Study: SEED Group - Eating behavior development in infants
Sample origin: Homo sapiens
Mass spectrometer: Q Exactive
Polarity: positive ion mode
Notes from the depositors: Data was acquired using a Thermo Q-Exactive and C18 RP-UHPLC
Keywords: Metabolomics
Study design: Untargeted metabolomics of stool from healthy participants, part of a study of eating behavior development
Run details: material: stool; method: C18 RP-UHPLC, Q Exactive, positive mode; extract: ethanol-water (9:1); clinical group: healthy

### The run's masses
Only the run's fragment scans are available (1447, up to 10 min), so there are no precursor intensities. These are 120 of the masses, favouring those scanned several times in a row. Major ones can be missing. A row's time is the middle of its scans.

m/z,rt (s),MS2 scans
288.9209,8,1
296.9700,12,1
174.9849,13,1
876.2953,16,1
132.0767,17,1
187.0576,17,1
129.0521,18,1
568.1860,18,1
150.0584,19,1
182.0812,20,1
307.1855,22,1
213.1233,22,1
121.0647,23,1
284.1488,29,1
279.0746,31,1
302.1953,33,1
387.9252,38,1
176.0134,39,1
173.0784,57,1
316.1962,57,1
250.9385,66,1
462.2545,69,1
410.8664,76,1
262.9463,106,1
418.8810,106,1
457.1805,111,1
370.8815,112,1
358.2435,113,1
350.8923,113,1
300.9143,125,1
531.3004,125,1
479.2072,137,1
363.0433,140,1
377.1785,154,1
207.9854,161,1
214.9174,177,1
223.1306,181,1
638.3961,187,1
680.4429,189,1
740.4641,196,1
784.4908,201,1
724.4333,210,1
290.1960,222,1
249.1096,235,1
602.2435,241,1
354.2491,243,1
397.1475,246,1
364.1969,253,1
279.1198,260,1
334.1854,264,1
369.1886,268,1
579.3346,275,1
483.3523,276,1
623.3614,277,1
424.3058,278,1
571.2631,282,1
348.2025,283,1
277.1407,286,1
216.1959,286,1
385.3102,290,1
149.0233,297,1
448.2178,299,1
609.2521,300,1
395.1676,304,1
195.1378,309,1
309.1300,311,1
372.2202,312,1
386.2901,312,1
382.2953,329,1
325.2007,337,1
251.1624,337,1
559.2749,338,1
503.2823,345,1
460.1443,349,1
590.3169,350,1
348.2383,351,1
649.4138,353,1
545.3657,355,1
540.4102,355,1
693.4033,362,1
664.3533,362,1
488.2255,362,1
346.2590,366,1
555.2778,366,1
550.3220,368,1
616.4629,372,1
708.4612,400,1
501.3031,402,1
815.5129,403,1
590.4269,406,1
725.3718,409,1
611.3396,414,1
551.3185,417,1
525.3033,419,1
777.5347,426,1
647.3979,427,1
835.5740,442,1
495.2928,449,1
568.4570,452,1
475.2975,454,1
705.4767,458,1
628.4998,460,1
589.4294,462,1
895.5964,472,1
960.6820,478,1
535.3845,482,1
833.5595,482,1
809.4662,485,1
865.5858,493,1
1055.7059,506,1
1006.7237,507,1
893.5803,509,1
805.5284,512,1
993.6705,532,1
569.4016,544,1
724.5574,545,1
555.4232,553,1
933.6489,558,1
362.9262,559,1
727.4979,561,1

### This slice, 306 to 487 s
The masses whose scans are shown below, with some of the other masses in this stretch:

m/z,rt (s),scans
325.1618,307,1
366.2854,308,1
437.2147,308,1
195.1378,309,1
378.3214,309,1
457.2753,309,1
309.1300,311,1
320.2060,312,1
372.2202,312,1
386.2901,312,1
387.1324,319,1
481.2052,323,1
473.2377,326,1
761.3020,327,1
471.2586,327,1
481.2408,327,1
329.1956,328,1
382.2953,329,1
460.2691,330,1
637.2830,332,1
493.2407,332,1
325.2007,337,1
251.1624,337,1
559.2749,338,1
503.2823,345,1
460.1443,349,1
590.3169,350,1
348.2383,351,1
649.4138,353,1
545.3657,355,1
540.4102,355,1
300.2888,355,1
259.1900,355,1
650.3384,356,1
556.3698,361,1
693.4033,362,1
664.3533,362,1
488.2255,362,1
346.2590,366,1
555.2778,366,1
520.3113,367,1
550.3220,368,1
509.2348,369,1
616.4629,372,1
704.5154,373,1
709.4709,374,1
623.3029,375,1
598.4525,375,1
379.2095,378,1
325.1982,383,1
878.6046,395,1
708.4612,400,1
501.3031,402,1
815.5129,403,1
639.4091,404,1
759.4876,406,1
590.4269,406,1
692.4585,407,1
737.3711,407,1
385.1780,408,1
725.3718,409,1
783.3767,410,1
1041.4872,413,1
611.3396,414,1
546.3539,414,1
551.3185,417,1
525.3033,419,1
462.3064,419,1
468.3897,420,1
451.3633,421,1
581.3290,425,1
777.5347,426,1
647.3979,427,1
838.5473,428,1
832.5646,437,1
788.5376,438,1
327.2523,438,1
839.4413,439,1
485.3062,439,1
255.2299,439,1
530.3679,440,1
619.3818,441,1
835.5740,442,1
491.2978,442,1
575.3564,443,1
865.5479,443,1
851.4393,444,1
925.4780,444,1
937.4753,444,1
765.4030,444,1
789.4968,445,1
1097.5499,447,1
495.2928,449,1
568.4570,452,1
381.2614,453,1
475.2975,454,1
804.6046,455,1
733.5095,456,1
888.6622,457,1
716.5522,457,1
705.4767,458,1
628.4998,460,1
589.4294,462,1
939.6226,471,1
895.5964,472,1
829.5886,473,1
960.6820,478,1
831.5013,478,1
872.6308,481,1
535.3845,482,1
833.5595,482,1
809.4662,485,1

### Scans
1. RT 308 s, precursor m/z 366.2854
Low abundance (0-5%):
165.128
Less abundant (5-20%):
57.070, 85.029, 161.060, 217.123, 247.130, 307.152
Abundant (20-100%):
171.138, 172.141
Likely 2-[2-[2-(2-ethoxyethoxy)ethoxy]ethoxy]ethyl octanoate, CCCCCCCC(=O)OCCOCCOCCOCCOCC (C18H36O6, [M+NH4]+). Estimated probability 0.74. Likely class: Fatty Acyls.
Ranked candidates for C18H36O6 [M+NH4]+:
  2-[2-[2-(2-ethoxyethoxy)ethoxy]ethoxy]ethyl octanoate, CCCCCCCC(=O)OCCOCCOCCOCCOCC: 0.74
  other: 0.26
Annotated peaks:
  57.070 C4H9+ from *CCCC
  85.029 C4H5O2+
  165.128 C11H17O+
  171.138 C10H19O2+ from *CCOC(=O)CCCCCCC

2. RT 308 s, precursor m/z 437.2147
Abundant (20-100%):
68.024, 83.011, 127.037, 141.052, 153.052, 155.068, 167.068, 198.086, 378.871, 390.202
No annotation.

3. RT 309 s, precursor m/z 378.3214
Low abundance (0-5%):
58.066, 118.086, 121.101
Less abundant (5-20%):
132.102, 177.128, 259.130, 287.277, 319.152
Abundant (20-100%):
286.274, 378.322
Best ion formula, uncertain: C20H44NO5+. Estimated probability 0.60.
Annotated peaks:
  58.066 C3H8N+
  118.086 C5H12NO2+
  121.101 C9H13+
  132.102 C6H14NO2+
  177.128 C12H17O+
  286.274 C17H36NO2+ (C3H8O3 lost)
  378.322 C20H44NO5+ (precursor)

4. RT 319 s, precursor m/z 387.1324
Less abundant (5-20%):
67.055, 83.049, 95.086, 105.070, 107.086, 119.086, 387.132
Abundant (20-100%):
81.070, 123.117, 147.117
Low-mass fragments fit 147.117 C11H15+, 123.117 C9H15+, 119.086 C9H11+, 107.086 C8H11+, 105.070 C8H9+, 95.086 C7H11+, 83.049 C5H7O+, 81.070 C6H9+, 67.055 C5H7+. Candidate ion formulas, none certain: C14H29O8P2+ 0.10.

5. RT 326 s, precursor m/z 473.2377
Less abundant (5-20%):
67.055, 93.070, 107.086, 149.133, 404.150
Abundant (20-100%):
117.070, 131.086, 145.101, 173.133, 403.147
Likely formula C23H36O10 ([M+H]+, ion C23H37O10+). Estimated probability 0.79.
Ranked candidates for C23H36O10 [M+H]+:
  C=CCC(CC(CC(CC(CC(C)OC(C)=O)OC(C)=O)OC(C)=O)OC(C)=O)OC(C)=O: 0.11
  other: 0.89
Annotated peaks:
  67.055 C5H7+
  93.070 C7H9+
  107.086 C8H11+
  117.070 C9H9+
  131.086 C10H11+
  145.101 C11H13+
  149.133 C11H17+
  173.133 C13H17+

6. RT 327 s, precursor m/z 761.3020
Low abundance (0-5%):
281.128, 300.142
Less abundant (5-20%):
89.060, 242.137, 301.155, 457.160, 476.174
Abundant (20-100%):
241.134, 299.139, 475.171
Likely formula C39H44N4O12 ([M+H]+, ion C39H45N4O12+). Estimated probability 0.91. Likely class: Tetrapyrroles and derivatives.
Ranked candidates for C39H44N4O12 [M+H]+:
  Bilirubin glucuronide, C=CC1=C(C)C(=Cc2[nH]c(Cc3[nH]c(C=C4NC(=O)C(C)=C4C=C)c(C)c3CCC(=O)O)c(CCC(=O)OC3OC(C(=O)O)C(O)C(O)C3O)c2C)NC1=O: 0.25
  mono(glucosyluronic acid)bilirubin, C=CC1=C(C)C(=Cc2[nH]c(Cc3[nH]c(C=C4NC(=O)C(C)=C4C=C)c(C)c3CCC(=O)OC3OC(C(=O)O)C(O)C(O)C3O)c(CCC(=O)O)c2C)NC1=O: 0.21
  C=CC1=C(C)C(=Cc2[nH]c(Cc3[nH]c(C=C4NC(=O)C(C)=C4C=C)c(C)c3CCC(=O)O)c(CCC(=O)OC3C(O)OC(C(=O)O)C(O)C3O)c2C)NC1=O: 0.06
  other: 0.48
Annotated peaks:
  89.060 C4H9O2+
  241.134 C15H17N2O+
  281.128 C17H17N2O2+
  299.139 C17H19N2O3+
  301.155 C17H21N2O3+
  457.160 C23H25N2O8+
  475.171 C23H27N2O9+

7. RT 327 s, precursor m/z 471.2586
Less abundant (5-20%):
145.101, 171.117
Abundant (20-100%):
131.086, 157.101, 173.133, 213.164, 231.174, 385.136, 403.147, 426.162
Best ion formula, uncertain: C24H39O9+. Estimated probability 0.62.
Annotated peaks:
  131.086 C10H11+
  145.101 C11H13+
  157.101 C12H13+
  171.117 C13H15+
  173.133 C13H17+
  213.164 C16H21+
  231.174 C16H23O+

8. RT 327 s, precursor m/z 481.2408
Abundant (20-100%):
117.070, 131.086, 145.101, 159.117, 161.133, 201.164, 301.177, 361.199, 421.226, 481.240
Best ion formula, uncertain: C23H38NaO9+. Another ion of the same compound would help confirm this. Estimated probability 0.60.
Annotated peaks:
  117.070 C9H9+
  131.086 C10H11+
  145.101 C11H13+
  159.117 C12H15+
  161.133 C12H17+
  201.164 C15H21+
  301.177 C17H26NaO3+
  361.199 C19H30NaO5+
  481.240 C23H38NaO9+ (precursor)

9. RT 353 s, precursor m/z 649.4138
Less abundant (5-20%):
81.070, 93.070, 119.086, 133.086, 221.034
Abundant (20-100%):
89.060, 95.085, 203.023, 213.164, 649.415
Likely formula C31H62O12 ([M+Na]+, ion C31H62NaO12+). Another ion of the same compound would help confirm this. Estimated probability 0.75.
Annotated peaks:
  81.070 C6H9+
  89.060 C4H9O2+
  93.070 C7H9+
  95.085 C7H11+
  119.086 C9H11+
  213.164 C16H21+
  649.415 C31H62NaO12+ (precursor)

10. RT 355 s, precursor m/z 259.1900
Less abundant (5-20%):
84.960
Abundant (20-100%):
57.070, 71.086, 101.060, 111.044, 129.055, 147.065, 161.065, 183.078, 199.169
Likely formula C14H26O4 ([M+H]+, ion C14H27O4+). Estimated probability 0.96.
Annotated peaks:
  57.070 C4H9+
  71.086 C5H11+
  101.060 C5H9O2+
  111.044 C6H7O2+
  129.055 C6H9O3+
  147.065 C6H11O4+
  199.169 C12H23O2+ (C2H4O2 lost)

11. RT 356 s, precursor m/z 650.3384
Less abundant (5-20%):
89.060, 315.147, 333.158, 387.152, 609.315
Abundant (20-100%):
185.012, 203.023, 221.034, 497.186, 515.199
Low-mass fragments fit 89.060 C4H9O2+.

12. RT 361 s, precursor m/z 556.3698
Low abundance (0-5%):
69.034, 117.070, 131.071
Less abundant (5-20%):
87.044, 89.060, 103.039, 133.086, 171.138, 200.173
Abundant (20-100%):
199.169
[M+NH4]+ of C26H50O11; best candidate, uncertain: CCCCCCCCCC(=O)OCCOCCOCCOCCOCCOCCOCCOCC(=O)O. Estimated probability 0.61. Likely class: Carboxylic acids and derivatives.
Ranked candidates for C26H50O11 [M+NH4]+:
  CCCCCCCCCC(=O)OCCOCCOCCOCCOCCOCCOCCOCC(=O)O: 0.61
  other: 0.39
Annotated peaks:
  69.034 C4H5O+
  87.044 C4H7O2+
  89.060 C4H9O2+
  103.039 C4H7O3+
  171.138 C10H19O2+
  199.169 C12H23O2+

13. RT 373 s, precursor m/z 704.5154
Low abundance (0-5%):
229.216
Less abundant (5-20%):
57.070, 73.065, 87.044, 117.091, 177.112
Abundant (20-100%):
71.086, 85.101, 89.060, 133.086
[M+NH4]+ of C34H70O13; a weak lead is CCCCCCCCCCOCCOCCOCCOCCOCCOCCOCCOCCOCCOCCOCCOCCO or something close to it. Estimated probability 0.53. Likely class: Organooxygen compounds.
Annotated peaks:
  57.070 C4H9+
  71.086 C5H11+
  73.065 C4H9O+
  85.101 C6H13+
  87.044 C4H7O2+
  89.060 C4H9O2+
  117.091 C6H13O2+
  177.112 C8H17O4+
  229.216 C14H29O2+

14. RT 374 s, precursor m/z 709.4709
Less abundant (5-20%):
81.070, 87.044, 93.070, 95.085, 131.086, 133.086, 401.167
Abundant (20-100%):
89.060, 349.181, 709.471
Comes out with scan 13, and the two masses fit one molecule, C34H70O13, as [M+NH4]+ there and [M+Na]+ here. That would make the ion C34H70NaO13+.
Annotated peaks:
  81.070 C6H9+
  87.044 C4H7O2+
  89.060 C4H9O2+
  93.070 C7H9+
  95.085 C7H11+
  131.086 C10H11+
  709.471 C34H70NaO13+ (precursor)

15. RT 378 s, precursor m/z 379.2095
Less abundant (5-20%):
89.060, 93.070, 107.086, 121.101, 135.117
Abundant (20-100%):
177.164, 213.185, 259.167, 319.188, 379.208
Likely formula C19H32O6 ([M+Na]+, ion C19H32NaO6+). Estimated probability 0.93.
Annotated peaks:
  89.060 C4H9O2+
  93.070 C7H9+
  107.086 C8H11+
  121.101 C9H13+
  135.117 C10H15+
  177.164 C13H21+
  213.185 C13H25O2+
  259.167 C15H24NaO2+
  319.188 C17H28NaO4+ (C2H4O2 lost)
  379.208 C19H32NaO6+ (precursor)

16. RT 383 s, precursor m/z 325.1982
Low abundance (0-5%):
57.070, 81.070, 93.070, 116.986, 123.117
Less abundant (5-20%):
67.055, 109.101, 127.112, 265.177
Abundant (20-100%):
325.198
Likely formula C16H30O5 ([M+Na]+, ion C16H30NaO5+). Estimated probability 0.98.
Annotated peaks:
  57.070 C4H9+
  67.055 C5H7+
  81.070 C6H9+
  93.070 C7H9+
  109.101 C8H13+
  123.117 C9H15+
  127.112 C8H15O+
  265.177 C14H26NaO3+ (C2H4O2 lost)
  325.198 C16H30NaO5+ (precursor)

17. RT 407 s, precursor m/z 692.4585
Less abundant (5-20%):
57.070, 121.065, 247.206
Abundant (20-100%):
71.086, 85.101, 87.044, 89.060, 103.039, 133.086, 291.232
[M+NH4]+ of C35H62O12; a weak lead is CCCCCCCCCc1ccc(OCCOCCOCCOCCOCCOCCOCCOCCOCCOCC(=O)O)cc1 or something close to it. Estimated probability 0.53.
Ranked candidates for C35H62O12 [M+NH4]+:
  CCCCCCCCCc1ccc(OCCOCCOCCOCCOCCOCCOCCOCCOCCOCC(=O)O)cc1: 0.42
  CCC(C)CCC(CC)c1ccc(OCCOCCOCCOCCOCCOCCOCCOCCOCCOCC(=O)O)cc1: 0.06
  other: 0.52
Annotated peaks:
  57.070 C4H9+
  71.086 C5H11+
  85.101 C6H13+
  87.044 C4H7O2+
  89.060 C4H9O2+
  103.039 C4H7O3+
  121.065 C8H9O+
  247.206 C17H27O+
  291.232 C19H31O2+

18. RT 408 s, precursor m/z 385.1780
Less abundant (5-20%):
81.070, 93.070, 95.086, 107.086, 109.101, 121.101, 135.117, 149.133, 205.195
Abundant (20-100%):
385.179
Low-mass fragments fit 149.133 C11H17+, 135.117 C10H15+, 121.101 C9H13+, 109.101 C8H13+, 107.086 C8H11+, 95.086 C7H11+, 93.070 C7H9+, 81.070 C6H9+. Candidate ion formulas, none certain: C26H25O3+ 0.24. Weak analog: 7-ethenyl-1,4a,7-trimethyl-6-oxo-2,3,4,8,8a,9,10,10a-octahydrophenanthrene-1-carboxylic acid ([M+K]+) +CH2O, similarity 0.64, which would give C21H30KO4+.

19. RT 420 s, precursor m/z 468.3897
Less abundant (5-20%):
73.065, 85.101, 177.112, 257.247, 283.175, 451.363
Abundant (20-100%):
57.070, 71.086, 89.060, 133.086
[M+NH4]+ of C24H50O7; a weak lead is Hexaethylene glycol monododecyl ether, CCCCCCCCCCCCOCCOCCOCCOCCOCCOCCO or something close to it. Estimated probability 0.57. Likely class: Organooxygen compounds.
Annotated peaks:
  57.070 C4H9+
  71.086 C5H11+
  73.065 C4H9O+
  85.101 C6H13+
  257.247 C16H33O2+
  283.175 C12H27O7+
  451.363 C24H51O7+ (NH3 lost)

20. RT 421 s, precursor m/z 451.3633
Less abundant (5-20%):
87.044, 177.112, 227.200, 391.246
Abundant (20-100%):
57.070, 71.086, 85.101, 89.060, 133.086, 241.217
Comes out with scan 19, and the two masses fit one molecule, C24H50O7, as [M+NH4]+ there and [M+H]+ here. That would make the ion C24H51O7+.
Annotated peaks:
  57.070 C4H9+
  71.086 C5H11+
  85.101 C6H13+
  87.044 C4H7O2+

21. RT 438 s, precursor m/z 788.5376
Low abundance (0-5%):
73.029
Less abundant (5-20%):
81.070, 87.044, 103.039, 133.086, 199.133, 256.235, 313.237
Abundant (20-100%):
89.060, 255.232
Likely formula C38H74O15 ([M+NH4]+, ion C38H78NO15+). Estimated probability 0.86.
Ranked candidates for C38H74O15 [M+NH4]+:
  CCCCCCCCCCCCCC(=O)OCCOCCOCCOCCOCCOCCOCCOCCOCCOCCOCCOCC(=O)O (in silico): 0.19
  other: 0.81
Annotated peaks:
  73.029 C3H5O2+
  81.070 C6H9+
  87.044 C4H7O2+
  89.060 C4H9O2+
  103.039 C4H7O3+
  199.133 C11H19O3+
  255.232 C16H31O2+
  313.237 C18H33O4+

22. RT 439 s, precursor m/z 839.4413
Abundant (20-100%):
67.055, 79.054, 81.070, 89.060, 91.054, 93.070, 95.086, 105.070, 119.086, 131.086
Low-mass fragments fit 131.086 C10H11+, 119.086 C9H11+, 105.070 C8H9+, 95.086 C7H11+, 93.070 C7H9+, 91.054 C7H7+, 89.060 C4H9O2+, 81.070 C6H9+, 79.054 C6H7+, 67.055 C5H7+. Commonly read as 91.054 (benzyl or tropylium), 89.060 (polyethylene glycol unit), though other structures fit.

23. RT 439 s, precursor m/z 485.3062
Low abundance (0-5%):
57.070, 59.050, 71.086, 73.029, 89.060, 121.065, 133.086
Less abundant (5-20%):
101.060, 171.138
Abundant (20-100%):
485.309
Best ion formula, uncertain: C24H46NaO8+. This scan alone may not settle the call. Estimated probability 0.62.
Ranked candidates for C24H46O8 [M+Na]+:
  CCCCCCCCCCCCCC(=O)OCCOCCOCCOCCOCC(=O)O (in silico): 0.11
  other: 0.89
Annotated peaks:
  57.070 C4H9+
  59.050 C3H7O+
  71.086 C5H11+
  73.029 C3H5O2+
  89.060 C4H9O2+
  101.060 C5H9O2+
  121.065 C8H9O+
  171.138 C10H19O2+
  485.309 C24H46NaO8+ (precursor)

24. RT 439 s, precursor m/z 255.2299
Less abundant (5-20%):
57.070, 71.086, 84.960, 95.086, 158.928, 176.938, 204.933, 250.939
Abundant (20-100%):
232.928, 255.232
Unknown.

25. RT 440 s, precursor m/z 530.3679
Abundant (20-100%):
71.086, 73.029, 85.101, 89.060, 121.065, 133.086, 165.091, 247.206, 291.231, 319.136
[M+NH4]+ of C28H48O8; a weak lead is CCCCCCCCc1ccc(OCCOCCOCCOCCOCCOCCOCC=O)cc1 or something close to it. Estimated probability 0.51.
Annotated peaks:
  71.086 C5H11+
  73.029 C3H5O2+
  85.101 C6H13+
  121.065 C8H9O+
  165.091 C10H13O2+
  247.206 C17H27O+
  291.231 C19H31O2+

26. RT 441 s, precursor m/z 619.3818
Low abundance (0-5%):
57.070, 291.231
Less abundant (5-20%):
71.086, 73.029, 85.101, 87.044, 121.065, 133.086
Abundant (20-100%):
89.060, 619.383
Low-mass fragments fit 121.065 C8H9O+, 89.060 C4H9O2+, 87.044 C4H7O2+, 85.101 C6H13+, 73.029 C3H5O2+, 71.086 C5H11+, 57.070 C4H9+. Commonly read as 89.060 (polyethylene glycol unit), though other structures fit. Candidate ion formulas, none certain: C35H55O9+ 0.18.

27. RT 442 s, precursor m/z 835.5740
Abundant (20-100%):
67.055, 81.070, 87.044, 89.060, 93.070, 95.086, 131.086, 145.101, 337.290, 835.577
Low-mass fragments fit 145.101 C11H13+, 131.086 C10H11+, 95.086 C7H11+, 93.070 C7H9+, 89.060 C4H9O2+, 87.044 C4H7O2+, 81.070 C6H9+, 67.055 C5H7+. Commonly read as 89.060 (polyethylene glycol unit), though other structures fit.

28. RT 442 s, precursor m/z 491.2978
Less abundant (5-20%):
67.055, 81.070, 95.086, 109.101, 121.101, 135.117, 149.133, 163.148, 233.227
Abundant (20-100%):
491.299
Best ion formula, uncertain: C26H44NaO7+. Another ion of the same compound would help confirm this. Estimated probability 0.69.
Annotated peaks:
  67.055 C5H7+
  81.070 C6H9+
  95.086 C7H11+
  109.101 C8H13+
  121.101 C9H13+
  135.117 C10H15+
  149.133 C11H17+
  163.148 C12H19+
  233.227 C17H29+
  491.299 C26H44NaO7+ (precursor)

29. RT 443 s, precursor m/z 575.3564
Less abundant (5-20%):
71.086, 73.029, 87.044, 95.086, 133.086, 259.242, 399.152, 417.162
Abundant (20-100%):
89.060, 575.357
Low-mass fragments fit 95.086 C7H11+, 89.060 C4H9O2+, 87.044 C4H7O2+, 73.029 C3H5O2+, 71.086 C5H11+. Commonly read as 89.060 (polyethylene glycol unit), though other structures fit. Candidate ion formulas, none certain: C33H51O8+ 0.30; C31H52NaO8+ 0.10; C28H56KO9+ 0.09.

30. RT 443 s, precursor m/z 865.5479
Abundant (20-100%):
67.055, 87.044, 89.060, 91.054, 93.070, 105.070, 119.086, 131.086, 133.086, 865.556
Likely formula C42H82O16 ([M+Na]+, ion C42H82NaO16+). Another ion of the same compound would help confirm this. Estimated probability 0.89.
Annotated peaks:
  67.055 C5H7+
  87.044 C4H7O2+
  89.060 C4H9O2+
  91.054 C7H7+
  93.070 C7H9+
  105.070 C8H9+
  119.086 C9H11+
  131.086 C10H11+
  865.556 C42H82NaO16+ (precursor)

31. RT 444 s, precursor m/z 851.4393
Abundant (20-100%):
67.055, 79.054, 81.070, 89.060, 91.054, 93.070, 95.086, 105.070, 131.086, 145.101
Low-mass fragments fit 145.101 C11H13+, 131.086 C10H11+, 105.070 C8H9+, 95.086 C7H11+, 93.070 C7H9+, 91.054 C7H7+, 89.060 C4H9O2+, 81.070 C6H9+, 79.054 C6H7+, 67.055 C5H7+. Commonly read as 91.054 (benzyl or tropylium), 89.060 (polyethylene glycol unit), though other structures fit. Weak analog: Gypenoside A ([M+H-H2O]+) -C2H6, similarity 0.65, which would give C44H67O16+.

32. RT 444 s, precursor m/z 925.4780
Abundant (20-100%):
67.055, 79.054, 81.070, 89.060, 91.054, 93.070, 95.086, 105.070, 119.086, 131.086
Low-mass fragments fit 131.086 C10H11+, 119.086 C9H11+, 105.070 C8H9+, 95.086 C7H11+, 93.070 C7H9+, 91.054 C7H7+, 89.060 C4H9O2+, 81.070 C6H9+, 79.054 C6H7+, 67.055 C5H7+. Commonly read as 91.054 (benzyl or tropylium), 89.060 (polyethylene glycol unit), though other structures fit.

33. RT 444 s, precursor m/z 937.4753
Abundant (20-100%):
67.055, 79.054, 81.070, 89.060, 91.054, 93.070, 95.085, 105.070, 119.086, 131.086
Low-mass fragments fit 131.086 C10H11+, 119.086 C9H11+, 105.070 C8H9+, 95.085 C7H11+, 93.070 C7H9+, 91.054 C7H7+, 89.060 C4H9O2+, 81.070 C6H9+, 79.054 C6H7+, 67.055 C5H7+. Commonly read as 91.054 (benzyl or tropylium), 89.060 (polyethylene glycol unit), though other structures fit.

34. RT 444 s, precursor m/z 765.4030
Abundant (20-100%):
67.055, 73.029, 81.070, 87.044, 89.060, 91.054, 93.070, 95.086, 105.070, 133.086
Low-mass fragments fit 105.070 C8H9+, 95.086 C7H11+, 93.070 C7H9+, 91.054 C7H7+, 89.060 C4H9O2+, 87.044 C4H7O2+, 81.070 C6H9+, 73.029 C3H5O2+, 67.055 C5H7+. Commonly read as 91.054 (benzyl or tropylium), 89.060 (polyethylene glycol unit), though other structures fit.

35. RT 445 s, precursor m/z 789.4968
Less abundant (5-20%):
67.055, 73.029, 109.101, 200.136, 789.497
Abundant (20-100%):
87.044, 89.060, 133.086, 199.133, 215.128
Best ion formula, uncertain: C39H74NaO14+. Another ion of the same compound would help confirm this. Estimated probability 0.67.
Annotated peaks:
  67.055 C5H7+
  73.029 C3H5O2+
  87.044 C4H7O2+
  89.060 C4H9O2+
  109.101 C8H13+
  199.133 C11H19O3+
  215.128 C11H19O4+
  789.497 C39H74NaO14+ (precursor)

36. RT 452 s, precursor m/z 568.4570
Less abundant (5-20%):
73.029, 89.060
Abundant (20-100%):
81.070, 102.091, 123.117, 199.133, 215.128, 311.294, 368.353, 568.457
Best ion formula, uncertain: C33H62NO6+. Estimated probability 0.59.
Annotated peaks:
  73.029 C3H5O2+
  81.070 C6H9+
  102.091 C5H12NO+
  123.117 C9H15+
  199.133 C11H19O3+
  215.128 C11H19O4+
  311.294 C20H39O2+
  368.353 C23H46NO2+
  568.457 C33H62NO6+ (precursor)

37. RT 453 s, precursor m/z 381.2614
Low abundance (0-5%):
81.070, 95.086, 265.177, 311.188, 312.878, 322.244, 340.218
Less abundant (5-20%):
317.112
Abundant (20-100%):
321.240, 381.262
Likely formula C20H38O5 ([M+Na]+, ion C20H38NaO5+). Estimated probability 0.93. Likely class: Fatty Acyls.
Annotated peaks:
  81.070 C6H9+
  95.086 C7H11+
  265.177 C14H26NaO3+
  321.240 C18H34NaO3+ (C2H4O2 lost)
  381.262 C20H38NaO5+ (precursor)

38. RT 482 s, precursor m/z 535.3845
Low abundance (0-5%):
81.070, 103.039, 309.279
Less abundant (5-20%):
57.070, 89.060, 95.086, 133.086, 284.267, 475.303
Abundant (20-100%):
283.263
[M+H]+ of C28H54O9; a weak lead is CCCCCCCCCCCCCCCC(=O)OCCOCCOCCOCCOCCOCC(=O)O or something close to it. Estimated probability 0.59.
Annotated peaks:
  57.070 C4H9+
  81.070 C6H9+
  89.060 C4H9O2+
  95.086 C7H11+
  103.039 C4H7O3+
  283.263 C18H35O2+
  309.279 C20H37O2+

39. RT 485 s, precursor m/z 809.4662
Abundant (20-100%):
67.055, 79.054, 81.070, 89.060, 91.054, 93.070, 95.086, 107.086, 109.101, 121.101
Level 3: related to the [M+H]+ ion of 3-Ara-28-Glc-Bayogenin, CC1(C)CCC2(C(=O)OC3OC(CO)C(O)C(O)C3O)CCC3(C)C(=CCC4C5(C)CC(O)C(OC6OCC(O)C(O)C6O)C(C)(CO)C5CCC43C)C2C1, with +C2H2 (+26.0157 Da). That gives C43H68O14 ([M+H]+). The scaffold is a hypothesis.
Annotated peaks:
  67.055 C5H7+
  79.054 C6H7+
  81.070 C6H9+
  91.054 C7H7+
  93.070 C7H9+
  95.086 C7H11+
  107.086 C8H11+
  109.101 C8H13+
  121.101 C9H13+

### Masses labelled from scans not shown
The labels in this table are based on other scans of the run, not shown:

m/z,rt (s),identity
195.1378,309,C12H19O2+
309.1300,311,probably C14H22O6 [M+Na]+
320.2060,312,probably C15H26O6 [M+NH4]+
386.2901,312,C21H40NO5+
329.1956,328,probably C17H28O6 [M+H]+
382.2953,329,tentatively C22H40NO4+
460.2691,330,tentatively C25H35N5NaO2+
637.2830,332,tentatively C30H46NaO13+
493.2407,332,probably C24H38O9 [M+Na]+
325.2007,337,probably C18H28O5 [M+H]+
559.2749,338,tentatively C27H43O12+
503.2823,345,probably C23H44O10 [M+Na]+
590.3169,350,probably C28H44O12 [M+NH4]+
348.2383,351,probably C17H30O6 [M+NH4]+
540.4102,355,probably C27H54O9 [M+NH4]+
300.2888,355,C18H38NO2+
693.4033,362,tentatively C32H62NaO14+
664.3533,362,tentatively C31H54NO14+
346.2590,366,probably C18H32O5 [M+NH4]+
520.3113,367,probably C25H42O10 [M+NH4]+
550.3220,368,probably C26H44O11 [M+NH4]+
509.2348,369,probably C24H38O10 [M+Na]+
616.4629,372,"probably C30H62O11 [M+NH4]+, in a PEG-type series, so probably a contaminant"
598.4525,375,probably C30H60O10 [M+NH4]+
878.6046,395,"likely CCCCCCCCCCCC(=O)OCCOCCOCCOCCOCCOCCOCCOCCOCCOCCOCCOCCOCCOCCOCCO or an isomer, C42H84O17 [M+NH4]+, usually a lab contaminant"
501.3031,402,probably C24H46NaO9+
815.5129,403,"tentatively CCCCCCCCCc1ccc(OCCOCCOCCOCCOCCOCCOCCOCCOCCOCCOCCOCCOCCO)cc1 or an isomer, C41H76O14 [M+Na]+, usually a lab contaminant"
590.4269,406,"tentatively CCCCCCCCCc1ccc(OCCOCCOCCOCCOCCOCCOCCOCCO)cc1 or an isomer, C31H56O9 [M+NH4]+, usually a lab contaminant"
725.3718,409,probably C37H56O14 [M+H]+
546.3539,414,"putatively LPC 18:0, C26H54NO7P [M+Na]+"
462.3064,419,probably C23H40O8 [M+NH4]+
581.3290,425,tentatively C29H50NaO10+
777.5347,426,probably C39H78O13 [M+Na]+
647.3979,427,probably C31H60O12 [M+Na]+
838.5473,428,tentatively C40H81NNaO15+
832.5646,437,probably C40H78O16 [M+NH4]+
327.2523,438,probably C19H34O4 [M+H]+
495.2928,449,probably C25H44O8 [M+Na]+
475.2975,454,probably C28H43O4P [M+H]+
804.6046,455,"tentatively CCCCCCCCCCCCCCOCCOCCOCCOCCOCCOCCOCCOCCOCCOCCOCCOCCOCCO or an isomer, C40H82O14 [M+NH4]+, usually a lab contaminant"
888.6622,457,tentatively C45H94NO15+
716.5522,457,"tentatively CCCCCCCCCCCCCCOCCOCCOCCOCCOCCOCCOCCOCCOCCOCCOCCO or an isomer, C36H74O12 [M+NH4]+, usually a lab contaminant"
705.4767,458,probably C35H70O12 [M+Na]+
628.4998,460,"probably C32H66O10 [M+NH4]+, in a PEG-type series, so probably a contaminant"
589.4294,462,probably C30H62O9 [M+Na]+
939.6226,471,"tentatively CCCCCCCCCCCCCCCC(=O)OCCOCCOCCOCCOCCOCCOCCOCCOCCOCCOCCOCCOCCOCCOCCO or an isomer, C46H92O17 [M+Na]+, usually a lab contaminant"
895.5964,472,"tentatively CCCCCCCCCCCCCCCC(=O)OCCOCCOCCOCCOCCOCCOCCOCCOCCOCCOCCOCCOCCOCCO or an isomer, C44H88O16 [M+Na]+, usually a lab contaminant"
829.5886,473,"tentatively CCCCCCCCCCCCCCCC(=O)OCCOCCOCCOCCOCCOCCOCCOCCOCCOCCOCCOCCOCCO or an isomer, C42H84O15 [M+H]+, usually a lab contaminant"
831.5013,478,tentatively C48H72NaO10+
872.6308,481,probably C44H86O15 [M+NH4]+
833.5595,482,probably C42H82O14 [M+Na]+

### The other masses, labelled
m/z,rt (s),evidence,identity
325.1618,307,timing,probably [M+Na]+ of the molecule that gives 320.2060 (C15H26O6)
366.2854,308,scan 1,"likely 2-[2-[2-(2-ethoxyethoxy)ethoxy]ethoxy]ethyl octanoate, C18H36O6 [M+NH4]+, usually a lab contaminant"
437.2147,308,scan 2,unknown
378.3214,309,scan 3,tentatively C20H44NO5+
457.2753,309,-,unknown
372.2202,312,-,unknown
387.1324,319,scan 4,unknown
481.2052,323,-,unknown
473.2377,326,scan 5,probably C23H36O10 [M+H]+
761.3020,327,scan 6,probably C39H44N4O12 [M+H]+
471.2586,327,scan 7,tentatively C24H39O9+
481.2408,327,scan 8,tentatively C23H38NaO9+
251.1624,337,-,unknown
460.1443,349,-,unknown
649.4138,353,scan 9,probably C31H62O12 [M+Na]+
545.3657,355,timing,probably [M+Na]+ of the molecule that gives 540.4102 (C27H54O9)
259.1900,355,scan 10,probably C14H26O4 [M+H]+
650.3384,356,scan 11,unknown
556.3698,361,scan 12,"tentatively CCCCCCCCCC(=O)OCCOCCOCCOCCOCCOCCOCCOCC(=O)O, C26H50O11 [M+NH4]+, usually a lab contaminant"
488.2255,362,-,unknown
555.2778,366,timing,probably [M+Na]+ of the molecule that gives 550.3220 (C26H44O11)
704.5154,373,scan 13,"tentatively CCCCCCCCCCOCCOCCOCCOCCOCCOCCOCCOCCOCCOCCOCCOCCO or an isomer, C34H70O13 [M+NH4]+, usually a lab contaminant"
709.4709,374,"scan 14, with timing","probably [M+Na]+ of the molecule that gives 704.5154 (C34H70O13), usually a lab contaminant"
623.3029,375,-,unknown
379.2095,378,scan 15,probably C19H32O6 [M+Na]+
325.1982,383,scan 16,probably C16H30O5 [M+Na]+
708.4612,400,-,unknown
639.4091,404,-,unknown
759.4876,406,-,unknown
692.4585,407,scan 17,"tentatively CCCCCCCCCc1ccc(OCCOCCOCCOCCOCCOCCOCCOCCOCCOCC(=O)O)cc1 or an isomer, C35H62O12 [M+NH4]+, usually a lab contaminant"
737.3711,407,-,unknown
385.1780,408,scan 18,unknown
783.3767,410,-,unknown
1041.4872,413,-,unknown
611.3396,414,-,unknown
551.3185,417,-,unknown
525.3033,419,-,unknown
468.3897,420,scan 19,"tentatively Hexaethylene glycol monododecyl ether or an isomer, C24H50O7 [M+NH4]+, usually a lab contaminant"
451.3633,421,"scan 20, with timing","probably [M+H]+ of the molecule that gives 468.3897 (tentatively Hexaethylene glycol monododecyl ether or an isomer), usually a lab contaminant"
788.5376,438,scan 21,probably C38H74O15 [M+NH4]+
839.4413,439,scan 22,unknown
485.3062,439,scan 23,tentatively C24H46NaO8+
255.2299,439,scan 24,unknown
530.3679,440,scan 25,"tentatively CCCCCCCCc1ccc(OCCOCCOCCOCCOCCOCCOCC=O)cc1 or an isomer, C28H48O8 [M+NH4]+, usually a lab contaminant"
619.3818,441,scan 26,unknown
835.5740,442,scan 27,unknown
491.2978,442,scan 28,tentatively C26H44NaO7+
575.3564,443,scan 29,unknown
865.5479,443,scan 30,probably C42H82O16 [M+Na]+
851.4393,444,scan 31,unknown
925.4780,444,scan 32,unknown
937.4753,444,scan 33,unknown
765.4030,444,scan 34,unknown
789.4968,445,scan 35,tentatively C39H74NaO14+
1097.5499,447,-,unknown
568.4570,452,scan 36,tentatively C33H62NO6+
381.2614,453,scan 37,probably C20H38O5 [M+Na]+
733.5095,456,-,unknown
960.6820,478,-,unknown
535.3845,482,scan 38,"tentatively CCCCCCCCCCCCCCCC(=O)OCCOCCOCCOCCOCCOCC(=O)O or an isomer, C28H54O9 [M+H]+, usually a lab contaminant"
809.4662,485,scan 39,probably C43H68O14 [M+H]+

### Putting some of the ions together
- At 312 s, 2 masses probably come from one molecule, C15H26O6: 320.2060 [M+NH4]+ and 325.1618 [M+Na]+.
- At 355 s, 2 masses probably come from one molecule, C27H54O9: 540.4102 [M+NH4]+ and 545.3657 [M+Na]+.
- At 368 s, 2 masses probably come from one molecule, C26H44O11: 550.3220 [M+NH4]+ and 555.2778 [M+Na]+.
- At 373 s, 2 masses probably come from one molecule, tentatively CCCCCCCCCCOCCOCCOCCOCCOCCOCCOCCOCCOCCOCCOCCOCCO or an isomer (C34H70O13), usually a lab contaminant: 704.5154 [M+NH4]+ and 709.4709 [M+Na]+.
- At 420 s, 2 masses probably come from one molecule, tentatively Hexaethylene glycol monododecyl ether or an isomer (C24H50O7), usually a lab contaminant: 468.3897 [M+NH4]+ and 451.3633 [M+H]+.